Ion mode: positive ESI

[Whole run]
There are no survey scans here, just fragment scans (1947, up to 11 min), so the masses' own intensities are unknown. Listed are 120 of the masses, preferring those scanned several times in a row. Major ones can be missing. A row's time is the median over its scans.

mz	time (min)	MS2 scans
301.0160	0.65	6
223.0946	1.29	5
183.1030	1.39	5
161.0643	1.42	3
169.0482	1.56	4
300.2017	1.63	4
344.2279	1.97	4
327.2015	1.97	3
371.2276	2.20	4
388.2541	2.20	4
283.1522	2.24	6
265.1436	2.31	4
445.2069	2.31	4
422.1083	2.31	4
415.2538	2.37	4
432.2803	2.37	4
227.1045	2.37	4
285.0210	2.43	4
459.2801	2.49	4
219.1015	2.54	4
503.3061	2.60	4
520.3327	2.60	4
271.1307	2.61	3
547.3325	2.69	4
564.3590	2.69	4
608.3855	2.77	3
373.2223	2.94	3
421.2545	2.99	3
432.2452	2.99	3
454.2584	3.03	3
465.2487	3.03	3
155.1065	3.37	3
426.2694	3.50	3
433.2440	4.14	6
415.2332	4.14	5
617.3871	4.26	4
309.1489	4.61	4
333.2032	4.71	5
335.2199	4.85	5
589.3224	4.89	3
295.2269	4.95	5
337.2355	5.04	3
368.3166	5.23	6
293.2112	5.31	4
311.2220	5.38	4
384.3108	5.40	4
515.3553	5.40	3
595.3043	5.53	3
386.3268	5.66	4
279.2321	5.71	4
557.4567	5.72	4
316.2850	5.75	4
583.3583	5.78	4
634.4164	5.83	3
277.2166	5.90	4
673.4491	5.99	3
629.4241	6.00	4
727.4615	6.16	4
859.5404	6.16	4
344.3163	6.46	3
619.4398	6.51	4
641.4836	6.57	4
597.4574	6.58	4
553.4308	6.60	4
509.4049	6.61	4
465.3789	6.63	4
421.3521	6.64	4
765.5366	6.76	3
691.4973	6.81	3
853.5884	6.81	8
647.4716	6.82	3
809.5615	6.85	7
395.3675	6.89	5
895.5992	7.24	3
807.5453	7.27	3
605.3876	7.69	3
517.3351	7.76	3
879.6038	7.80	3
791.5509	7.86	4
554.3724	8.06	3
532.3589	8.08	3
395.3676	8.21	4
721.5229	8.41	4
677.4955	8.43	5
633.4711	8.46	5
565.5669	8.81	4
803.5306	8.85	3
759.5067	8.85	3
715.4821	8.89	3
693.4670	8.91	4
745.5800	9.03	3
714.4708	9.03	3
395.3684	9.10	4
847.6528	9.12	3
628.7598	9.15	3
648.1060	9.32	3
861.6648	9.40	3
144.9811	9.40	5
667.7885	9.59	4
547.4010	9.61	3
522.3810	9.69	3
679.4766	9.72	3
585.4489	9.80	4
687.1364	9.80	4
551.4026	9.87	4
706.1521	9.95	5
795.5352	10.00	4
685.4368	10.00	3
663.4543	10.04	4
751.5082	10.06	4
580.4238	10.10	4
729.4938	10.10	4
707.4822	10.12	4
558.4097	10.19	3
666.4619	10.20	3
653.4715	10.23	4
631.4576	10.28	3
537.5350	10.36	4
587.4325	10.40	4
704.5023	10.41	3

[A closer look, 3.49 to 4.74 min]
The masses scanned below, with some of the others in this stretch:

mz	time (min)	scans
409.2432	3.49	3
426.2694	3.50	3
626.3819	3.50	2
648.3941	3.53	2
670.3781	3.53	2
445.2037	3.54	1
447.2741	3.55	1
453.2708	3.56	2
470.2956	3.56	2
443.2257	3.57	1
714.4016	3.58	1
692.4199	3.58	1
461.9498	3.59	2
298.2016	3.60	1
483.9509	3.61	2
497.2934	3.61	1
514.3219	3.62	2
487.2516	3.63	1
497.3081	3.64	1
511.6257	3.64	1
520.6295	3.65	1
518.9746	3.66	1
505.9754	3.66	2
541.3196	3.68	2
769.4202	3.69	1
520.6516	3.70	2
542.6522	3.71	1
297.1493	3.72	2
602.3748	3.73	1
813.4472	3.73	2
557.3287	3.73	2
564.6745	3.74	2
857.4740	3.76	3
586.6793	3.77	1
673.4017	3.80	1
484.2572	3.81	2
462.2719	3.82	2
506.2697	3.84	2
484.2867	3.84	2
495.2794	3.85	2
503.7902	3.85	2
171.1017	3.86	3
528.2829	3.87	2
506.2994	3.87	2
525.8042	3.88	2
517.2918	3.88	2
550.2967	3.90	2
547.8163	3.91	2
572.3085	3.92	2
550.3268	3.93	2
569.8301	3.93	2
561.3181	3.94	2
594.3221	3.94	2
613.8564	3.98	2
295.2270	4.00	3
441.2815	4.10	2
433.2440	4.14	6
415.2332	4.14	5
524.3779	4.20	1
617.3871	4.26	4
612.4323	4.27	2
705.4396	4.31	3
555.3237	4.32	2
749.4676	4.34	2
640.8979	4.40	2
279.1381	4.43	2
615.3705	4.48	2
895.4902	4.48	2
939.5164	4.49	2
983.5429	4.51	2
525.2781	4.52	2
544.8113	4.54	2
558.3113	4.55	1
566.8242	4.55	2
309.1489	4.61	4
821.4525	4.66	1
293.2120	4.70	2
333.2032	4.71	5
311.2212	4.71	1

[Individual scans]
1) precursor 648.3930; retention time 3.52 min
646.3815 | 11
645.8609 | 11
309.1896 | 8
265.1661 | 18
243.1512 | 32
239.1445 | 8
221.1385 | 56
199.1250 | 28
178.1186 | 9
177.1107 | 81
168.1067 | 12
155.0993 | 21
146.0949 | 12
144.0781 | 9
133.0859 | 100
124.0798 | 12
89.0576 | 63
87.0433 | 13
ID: Ion formula probably C32H58NO12+. A better scan would help confirm this. Confidence 0.75.
Assigned peaks: 87.0433 C4H7O2+ | 133.0859 C6H13O3+ | 177.1107 C8H17O4+ | 221.1385 C10H21O5+ | 265.1661 C15H23NO3+• | 309.1896 C14H29O7+

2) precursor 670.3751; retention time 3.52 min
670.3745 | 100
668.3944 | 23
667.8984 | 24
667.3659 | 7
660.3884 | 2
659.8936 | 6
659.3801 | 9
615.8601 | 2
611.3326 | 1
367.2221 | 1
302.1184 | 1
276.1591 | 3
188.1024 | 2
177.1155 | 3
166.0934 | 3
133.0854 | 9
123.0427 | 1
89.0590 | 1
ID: Ion formula probably C32H57NNaO12+. This ion alone may not settle the call.

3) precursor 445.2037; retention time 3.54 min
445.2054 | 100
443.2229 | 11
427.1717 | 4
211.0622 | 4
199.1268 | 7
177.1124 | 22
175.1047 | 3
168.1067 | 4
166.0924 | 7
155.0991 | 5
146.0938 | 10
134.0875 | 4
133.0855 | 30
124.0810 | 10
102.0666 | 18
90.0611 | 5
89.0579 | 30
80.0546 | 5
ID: Small ions: 133.0855 C6H13O3+. Often a marker: 133.0855 (polyethylene glycol unit); isomers are possible.

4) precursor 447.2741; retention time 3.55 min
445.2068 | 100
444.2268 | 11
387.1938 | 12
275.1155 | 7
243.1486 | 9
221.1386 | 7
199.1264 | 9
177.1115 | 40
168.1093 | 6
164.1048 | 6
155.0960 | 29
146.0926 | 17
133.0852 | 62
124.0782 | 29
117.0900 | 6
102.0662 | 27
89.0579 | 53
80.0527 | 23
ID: Ion formula probably C26H39O6+. A better scan would help confirm this. Much of the strong signal is not assigned to this ion.

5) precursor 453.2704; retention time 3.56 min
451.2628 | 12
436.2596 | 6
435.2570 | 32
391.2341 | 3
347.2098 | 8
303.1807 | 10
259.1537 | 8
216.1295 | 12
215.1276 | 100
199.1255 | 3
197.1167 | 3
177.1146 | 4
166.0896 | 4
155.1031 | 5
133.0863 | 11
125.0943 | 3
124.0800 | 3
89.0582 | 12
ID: Likely formula C21H40O10 ([M+H]+, ion C21H41O10+). A better scan would help confirm this. Confidence 0.77.
Assigned peaks: 133.0863 C6H13O3+ | 215.1276 C11H19O4+ | 259.1537 C13H23O5+ | 303.1807 C15H27O6+ | 435.2570 C21H39O9+ (loss of H2O)
Structure candidates for C21H40O10 [M+H]+, most likely first: O=C(O)CCCCCCCC(=O)OCCOCCOCCOCCOCCOCCO (in silico): 15% | something else: 85%

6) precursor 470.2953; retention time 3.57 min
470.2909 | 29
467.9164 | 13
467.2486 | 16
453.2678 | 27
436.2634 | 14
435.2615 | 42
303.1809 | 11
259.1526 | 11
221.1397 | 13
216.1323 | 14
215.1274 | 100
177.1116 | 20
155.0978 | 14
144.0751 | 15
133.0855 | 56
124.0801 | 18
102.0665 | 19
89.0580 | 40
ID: Comes out with scan 5, and together they fit one molecule, C21H40O10, as [M+H]+ there and [M+NH4]+ here. The ion is then C21H44NO10+.
Assigned peaks: 133.0855 C6H13O3+ | 177.1116 C8H17O4+ | 215.1274 C11H19O4+ | 221.1397 C13H19NO2+• | 453.2678 C21H41O10+ (loss of NH3) | 470.2909 precursor
Structure candidates for C21H40O10 [M+NH4]+, most likely first: O=C(O)CCCCCCCC(=O)OCCOCCOCCOCCOCCOCCO (in silico): 17% | something else: 83%

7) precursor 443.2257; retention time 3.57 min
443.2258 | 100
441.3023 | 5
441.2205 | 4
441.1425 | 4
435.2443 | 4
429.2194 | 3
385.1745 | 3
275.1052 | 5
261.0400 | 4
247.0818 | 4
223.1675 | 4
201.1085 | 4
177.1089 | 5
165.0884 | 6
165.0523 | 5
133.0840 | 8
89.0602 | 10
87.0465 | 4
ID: Small ions: 89.0602 C4H9O2+. Often a marker: 89.0602 (polyethylene glycol unit); isomers are possible.

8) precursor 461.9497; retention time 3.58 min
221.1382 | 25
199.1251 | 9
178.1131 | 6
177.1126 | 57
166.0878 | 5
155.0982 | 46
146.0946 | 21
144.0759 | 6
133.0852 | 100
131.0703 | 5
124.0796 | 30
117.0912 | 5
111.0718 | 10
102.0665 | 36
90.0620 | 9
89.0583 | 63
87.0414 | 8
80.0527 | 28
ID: Small ions: 144.0759 C5H10N3O2+, 131.0703 C6H11O3+, 117.0912 C6H13O2+.

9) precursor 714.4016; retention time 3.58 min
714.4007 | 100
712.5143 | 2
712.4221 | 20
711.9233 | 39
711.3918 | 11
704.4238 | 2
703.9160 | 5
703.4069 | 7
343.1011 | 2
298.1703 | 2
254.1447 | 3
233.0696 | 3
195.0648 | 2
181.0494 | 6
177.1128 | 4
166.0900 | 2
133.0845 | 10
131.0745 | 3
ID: Ion formula probably C34H61NNaO13+. This ion alone may not settle the call.

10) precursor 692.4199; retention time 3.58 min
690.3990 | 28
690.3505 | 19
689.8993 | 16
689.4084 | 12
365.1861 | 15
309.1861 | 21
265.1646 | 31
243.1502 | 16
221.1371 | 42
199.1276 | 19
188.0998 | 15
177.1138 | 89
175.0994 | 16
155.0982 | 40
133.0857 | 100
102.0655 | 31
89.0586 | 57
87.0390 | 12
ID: Ion formula probably C34H62NO13+. A better scan would help confirm this. Confidence 0.80.
Assigned peaks: 89.0586 C4H9O2+ | 133.0857 C6H13O3+ | 175.0994 C11H13NO+• | 177.1138 C11H15NO+• | 221.1371 C10H21O5+ | 265.1646 C12H25O6+

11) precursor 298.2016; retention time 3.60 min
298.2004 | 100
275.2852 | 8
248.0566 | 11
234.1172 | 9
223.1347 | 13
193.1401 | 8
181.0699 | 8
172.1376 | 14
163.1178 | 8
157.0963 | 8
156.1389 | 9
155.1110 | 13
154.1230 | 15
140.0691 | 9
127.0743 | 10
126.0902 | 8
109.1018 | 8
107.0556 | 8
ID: Ion formula probably C16H28NO4+.

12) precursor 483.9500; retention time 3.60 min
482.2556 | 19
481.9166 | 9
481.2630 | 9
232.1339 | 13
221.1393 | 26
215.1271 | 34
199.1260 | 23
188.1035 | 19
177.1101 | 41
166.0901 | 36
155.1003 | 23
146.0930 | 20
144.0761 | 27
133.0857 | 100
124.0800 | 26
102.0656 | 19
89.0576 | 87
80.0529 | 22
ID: Small ions: 144.0761 C5H10N3O2+, 133.0857 C6H13O3+, 102.0656 C3H8N3O+. Often a marker: 133.0857 (polyethylene glycol unit); isomers are possible.

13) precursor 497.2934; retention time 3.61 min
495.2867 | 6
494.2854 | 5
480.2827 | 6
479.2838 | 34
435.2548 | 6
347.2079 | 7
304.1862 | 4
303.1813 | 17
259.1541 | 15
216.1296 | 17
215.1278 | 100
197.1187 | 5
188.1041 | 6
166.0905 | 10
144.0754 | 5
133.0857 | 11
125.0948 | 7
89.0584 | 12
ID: Ion formula probably C23H45O11+. A better scan would help confirm this. Confidence 0.65.
Assigned peaks: 125.0948 C8H13O+ | 133.0857 C6H13O3+ | 215.1278 C11H19O4+ | 259.1541 C13H23O5+ | 479.2838 C23H43O10+ (loss of H2O)
Structure candidates for C23H44O11 [M+H]+, most likely first: C#CCOCCOCCOCCOCCOCCOCCOCCOCCOCCOCCO: 11% | something else: 89%

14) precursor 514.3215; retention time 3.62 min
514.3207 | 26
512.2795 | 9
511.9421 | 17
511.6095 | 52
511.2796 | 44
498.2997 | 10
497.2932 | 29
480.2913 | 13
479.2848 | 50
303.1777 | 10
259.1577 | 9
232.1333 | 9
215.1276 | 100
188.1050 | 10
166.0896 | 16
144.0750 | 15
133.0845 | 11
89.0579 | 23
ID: Precursor loses NH3 to 497.2932, H2O + NH3 to 479.2848.

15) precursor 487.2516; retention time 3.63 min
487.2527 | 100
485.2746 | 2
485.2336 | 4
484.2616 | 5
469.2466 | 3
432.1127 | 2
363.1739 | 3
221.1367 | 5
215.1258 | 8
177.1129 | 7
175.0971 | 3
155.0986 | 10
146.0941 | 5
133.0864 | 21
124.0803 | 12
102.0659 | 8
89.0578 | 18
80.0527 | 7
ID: Small ions: 102.0659 C3H8N3O+.

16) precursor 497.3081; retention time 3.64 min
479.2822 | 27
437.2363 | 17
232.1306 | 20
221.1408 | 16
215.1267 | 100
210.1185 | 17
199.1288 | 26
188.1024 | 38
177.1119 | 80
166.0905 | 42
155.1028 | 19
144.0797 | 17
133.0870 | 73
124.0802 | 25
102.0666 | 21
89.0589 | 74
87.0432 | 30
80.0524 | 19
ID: Small ions: 144.0797 C10H10N+, 89.0589 C4H9O2+, 87.0432 C4H7O2+. Often a marker: 89.0589 (polyethylene glycol unit); isomers are possible.

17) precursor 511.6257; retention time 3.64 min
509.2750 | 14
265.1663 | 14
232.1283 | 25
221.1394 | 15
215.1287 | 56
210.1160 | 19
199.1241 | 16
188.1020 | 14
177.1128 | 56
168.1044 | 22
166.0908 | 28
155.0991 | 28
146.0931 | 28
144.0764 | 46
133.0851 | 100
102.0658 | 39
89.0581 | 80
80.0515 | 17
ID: Small ions: 144.0764 C5H10N3O2+, 102.0658 C3H8N3O+.

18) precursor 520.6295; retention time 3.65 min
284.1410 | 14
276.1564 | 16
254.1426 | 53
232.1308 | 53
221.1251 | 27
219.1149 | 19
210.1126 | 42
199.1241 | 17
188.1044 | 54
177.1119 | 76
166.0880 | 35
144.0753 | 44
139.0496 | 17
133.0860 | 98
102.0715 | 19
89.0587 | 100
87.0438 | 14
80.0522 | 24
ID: Small ions: 139.0496 C6H7N2O2+, 133.0860 C6H13O3+, 89.0587 C4H9O2+, 87.0438 C4H7O2+. Often a marker: 133.0860 (polyethylene glycol unit), 89.0587 (polyethylene glycol unit); isomers are possible.

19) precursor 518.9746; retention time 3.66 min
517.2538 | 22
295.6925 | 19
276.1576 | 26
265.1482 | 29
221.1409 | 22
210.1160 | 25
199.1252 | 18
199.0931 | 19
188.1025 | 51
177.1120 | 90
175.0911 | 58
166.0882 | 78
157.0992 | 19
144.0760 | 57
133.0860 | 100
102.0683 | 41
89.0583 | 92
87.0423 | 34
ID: Small ions: 144.0760 C5H10N3O2+, 133.0860 C6H13O3+. Often a marker: 133.0860 (polyethylene glycol unit); isomers are possible.

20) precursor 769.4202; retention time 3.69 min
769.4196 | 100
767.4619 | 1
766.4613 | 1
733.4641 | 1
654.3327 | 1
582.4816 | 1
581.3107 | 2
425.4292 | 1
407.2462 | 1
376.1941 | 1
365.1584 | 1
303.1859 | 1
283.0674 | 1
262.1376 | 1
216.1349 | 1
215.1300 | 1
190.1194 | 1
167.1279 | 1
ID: Ion formula probably C34H66NaO17+. This ion alone may not settle the call.

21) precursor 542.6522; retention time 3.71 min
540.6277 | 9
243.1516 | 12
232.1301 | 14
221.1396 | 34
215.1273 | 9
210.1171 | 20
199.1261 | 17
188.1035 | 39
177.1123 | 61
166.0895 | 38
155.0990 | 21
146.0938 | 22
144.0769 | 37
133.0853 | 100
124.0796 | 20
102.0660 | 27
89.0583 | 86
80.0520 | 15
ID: Small ions: 133.0853 C6H13O3+, 102.0660 C3H8N3O+. Often a marker: 133.0853 (polyethylene glycol unit); isomers are possible.

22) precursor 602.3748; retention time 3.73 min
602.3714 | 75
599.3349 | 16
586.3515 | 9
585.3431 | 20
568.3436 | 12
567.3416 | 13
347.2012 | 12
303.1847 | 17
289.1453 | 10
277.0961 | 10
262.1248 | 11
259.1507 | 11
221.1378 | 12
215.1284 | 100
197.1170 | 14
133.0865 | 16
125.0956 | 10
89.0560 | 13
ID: Ion formula probably C27H56NO13+. A better scan would help confirm this.

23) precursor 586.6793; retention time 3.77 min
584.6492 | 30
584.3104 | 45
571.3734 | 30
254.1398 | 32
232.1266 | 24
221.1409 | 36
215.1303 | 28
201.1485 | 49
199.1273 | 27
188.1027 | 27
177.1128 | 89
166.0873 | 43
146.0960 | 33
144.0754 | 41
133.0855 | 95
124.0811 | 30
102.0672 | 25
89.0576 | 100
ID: Small ions: 146.0960 C10H12N+, 133.0855 C6H13O3+. Often a marker: 133.0855 (polyethylene glycol unit); isomers are possible.

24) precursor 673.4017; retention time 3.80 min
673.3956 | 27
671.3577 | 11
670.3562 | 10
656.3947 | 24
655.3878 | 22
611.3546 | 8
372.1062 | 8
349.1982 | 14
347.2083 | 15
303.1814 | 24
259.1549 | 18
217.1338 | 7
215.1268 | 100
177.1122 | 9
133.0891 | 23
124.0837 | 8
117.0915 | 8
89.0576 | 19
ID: Likely formula C31H60O15 ([M+H]+, ion C31H61O15+). A better scan would help confirm this. Confidence 0.92.
Assigned peaks: 117.0915 C6H13O2+ | 177.1122 C8H17O4+ | 215.1268 C11H19O4+ | 655.3878 C31H59O14+ (loss of H2O) | 673.3956 precursor
Structure candidates for C31H60O15 [M+H]+, most likely first: O=C(O)CCCCCCCC(=O)OCCOCCOCCOCCOCCOCCOCCOCCOCCOCCOCCO (in silico): 19% | something else: 81%

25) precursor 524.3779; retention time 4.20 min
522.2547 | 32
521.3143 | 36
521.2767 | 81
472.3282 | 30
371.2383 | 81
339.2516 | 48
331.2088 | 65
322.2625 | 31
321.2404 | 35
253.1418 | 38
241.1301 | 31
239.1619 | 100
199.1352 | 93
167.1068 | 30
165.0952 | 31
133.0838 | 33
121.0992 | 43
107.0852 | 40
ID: Small ions: 167.1068 C10H15O2+, 107.0852 C8H11+.

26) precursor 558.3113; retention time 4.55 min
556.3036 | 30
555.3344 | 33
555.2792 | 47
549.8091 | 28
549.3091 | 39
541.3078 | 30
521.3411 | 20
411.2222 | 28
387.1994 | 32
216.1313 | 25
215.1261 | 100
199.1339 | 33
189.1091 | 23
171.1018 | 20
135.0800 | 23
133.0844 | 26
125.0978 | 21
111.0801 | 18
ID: Small ions: 171.1018 C9H15O3+, 135.0800 C9H11O+, 111.0801 C7H11O+.

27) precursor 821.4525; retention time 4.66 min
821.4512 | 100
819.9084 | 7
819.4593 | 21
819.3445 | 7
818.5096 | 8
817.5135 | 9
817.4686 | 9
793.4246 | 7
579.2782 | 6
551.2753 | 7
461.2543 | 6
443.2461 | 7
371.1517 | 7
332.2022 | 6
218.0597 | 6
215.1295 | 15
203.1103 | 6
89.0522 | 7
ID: Not annotated.

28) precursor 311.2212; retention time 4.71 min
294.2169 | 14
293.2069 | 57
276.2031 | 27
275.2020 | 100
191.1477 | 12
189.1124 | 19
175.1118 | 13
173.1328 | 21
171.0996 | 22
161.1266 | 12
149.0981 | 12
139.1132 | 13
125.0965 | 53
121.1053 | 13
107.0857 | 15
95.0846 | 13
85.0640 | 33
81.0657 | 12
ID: Ion formula probably C18H31O4+. A better scan would help confirm this.

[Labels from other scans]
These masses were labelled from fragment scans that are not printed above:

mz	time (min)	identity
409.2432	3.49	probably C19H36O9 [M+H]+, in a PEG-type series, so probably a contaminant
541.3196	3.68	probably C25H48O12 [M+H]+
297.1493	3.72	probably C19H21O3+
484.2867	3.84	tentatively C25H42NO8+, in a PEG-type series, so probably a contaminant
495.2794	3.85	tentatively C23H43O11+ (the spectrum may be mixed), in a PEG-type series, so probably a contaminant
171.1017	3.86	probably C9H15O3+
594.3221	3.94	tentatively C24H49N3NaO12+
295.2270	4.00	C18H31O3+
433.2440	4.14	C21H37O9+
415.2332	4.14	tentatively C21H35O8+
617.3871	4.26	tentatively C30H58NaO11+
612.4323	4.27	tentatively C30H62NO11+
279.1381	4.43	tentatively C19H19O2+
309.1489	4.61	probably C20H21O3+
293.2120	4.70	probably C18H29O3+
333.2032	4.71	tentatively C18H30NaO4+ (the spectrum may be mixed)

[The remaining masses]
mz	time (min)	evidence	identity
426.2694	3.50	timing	probably [M+NH4]+ of the molecule that gives 409.2432 (C19H36O9), in a PEG-type series, so probably a contaminant
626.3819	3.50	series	likely an ethoxylated polymer, one of a series 44.026 Da apart in neutral mass
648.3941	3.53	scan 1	tentatively C32H58NO12+, in a PEG-type series, so probably a contaminant
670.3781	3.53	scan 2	tentatively C32H57NNaO12+, in a PEG-type series, so probably a contaminant
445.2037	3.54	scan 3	not assigned
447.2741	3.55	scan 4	tentatively C26H39O6+ (the spectrum may be mixed), in a PEG-type series, so probably a contaminant
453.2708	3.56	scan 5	probably C21H40O10 [M+H]+, in a PEG-type series, so probably a contaminant
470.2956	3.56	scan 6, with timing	probably [M+NH4]+ of the molecule that gives 453.2708 (C21H40O10), in a PEG-type series, so probably a contaminant
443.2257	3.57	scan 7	not assigned
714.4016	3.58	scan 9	tentatively C34H61NNaO13+
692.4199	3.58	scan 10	tentatively C34H62NO13+, in a PEG-type series, so probably a contaminant
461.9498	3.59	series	likely an ethoxylated polymer, one of a series 44.026 Da apart in neutral mass
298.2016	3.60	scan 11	tentatively C16H28NO4+
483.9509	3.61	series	likely an ethoxylated polymer, one of a series 44.026 Da apart in neutral mass
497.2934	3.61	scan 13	tentatively C23H45O11+
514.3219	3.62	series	likely an ethoxylated polymer, one of a series 44.026 Da apart in neutral mass
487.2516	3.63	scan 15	not assigned
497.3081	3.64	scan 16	not assigned
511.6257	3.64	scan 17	not assigned
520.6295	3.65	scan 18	not assigned
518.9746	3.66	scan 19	not assigned
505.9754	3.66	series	likely an ethoxylated polymer, one of a series 44.026 Da apart in neutral mass
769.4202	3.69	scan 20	tentatively C34H66NaO17+, in a PEG-type series, so probably a contaminant
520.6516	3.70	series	likely an ethoxylated polymer, one of a series 44.026 Da apart in neutral mass
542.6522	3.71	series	likely an ethoxylated polymer, one of a series 44.026 Da apart in neutral mass
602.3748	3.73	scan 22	tentatively C27H56NO13+, in a PEG-type series, so probably a contaminant
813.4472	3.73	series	likely an ethoxylated polymer, one of a series 44.026 Da apart in neutral mass
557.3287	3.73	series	likely an ethoxylated polymer, one of a series 44.026 Da apart in neutral mass
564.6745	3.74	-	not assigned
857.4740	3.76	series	likely an ethoxylated polymer, one of a series 44.026 Da apart in neutral mass
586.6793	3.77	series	likely an ethoxylated polymer, one of a series 44.026 Da apart in neutral mass
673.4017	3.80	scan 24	probably C31H60O15 [M+H]+
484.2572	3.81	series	likely an ethoxylated polymer, one of a series 44.026 Da apart in neutral mass
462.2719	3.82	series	likely an ethoxylated polymer, one of a series 44.026 Da apart in neutral mass
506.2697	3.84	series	likely an ethoxylated polymer, one of a series 44.026 Da apart in neutral mass
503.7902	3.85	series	likely an ethoxylated polymer, one of a series 44.026 Da apart in neutral mass
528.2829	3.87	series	likely an ethoxylated polymer, one of a series 44.026 Da apart in neutral mass
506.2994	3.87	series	likely an ethoxylated polymer, one of a series 44.026 Da apart in neutral mass
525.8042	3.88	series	likely an ethoxylated polymer, one of a series 44.026 Da apart in neutral mass
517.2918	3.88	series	likely an ethoxylated polymer, one of a series 44.026 Da apart in neutral mass
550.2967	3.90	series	likely an ethoxylated polymer, one of a series 44.026 Da apart in neutral mass
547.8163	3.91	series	likely an ethoxylated polymer, one of a series 44.026 Da apart in neutral mass
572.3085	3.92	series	likely an ethoxylated polymer, one of a series 44.026 Da apart in neutral mass
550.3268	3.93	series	likely an ethoxylated polymer, one of a series 44.026 Da apart in neutral mass
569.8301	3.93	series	likely an ethoxylated polymer, one of a series 44.026 Da apart in neutral mass
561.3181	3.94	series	likely an ethoxylated polymer, one of a series 44.026 Da apart in neutral mass
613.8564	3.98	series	likely an ethoxylated polymer, one of a series 44.026 Da apart in neutral mass
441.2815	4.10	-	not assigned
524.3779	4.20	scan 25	not assigned
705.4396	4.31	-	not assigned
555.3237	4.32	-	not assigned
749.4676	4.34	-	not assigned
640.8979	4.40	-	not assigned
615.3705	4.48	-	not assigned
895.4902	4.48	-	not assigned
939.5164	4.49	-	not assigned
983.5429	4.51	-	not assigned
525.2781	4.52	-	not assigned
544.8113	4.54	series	likely an ethoxylated polymer, one of a series 44.026 Da apart in neutral mass
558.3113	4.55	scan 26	not assigned
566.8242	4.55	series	likely an ethoxylated polymer, one of a series 44.026 Da apart in neutral mass
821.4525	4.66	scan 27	not assigned
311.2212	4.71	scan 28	tentatively C18H31O4+

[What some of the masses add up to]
- At 3.49 min, 2 masses probably come from one molecule, C19H36O9, in a PEG-type series, so probably a contaminant: 409.2432 [M+H]+ and 426.2694 [M+NH4]+.
- At 3.56 min, 2 masses probably come from one molecule, C21H40O10, in a PEG-type series, so probably a contaminant: 453.2708 [M+H]+ and 470.2956 [M+NH4]+.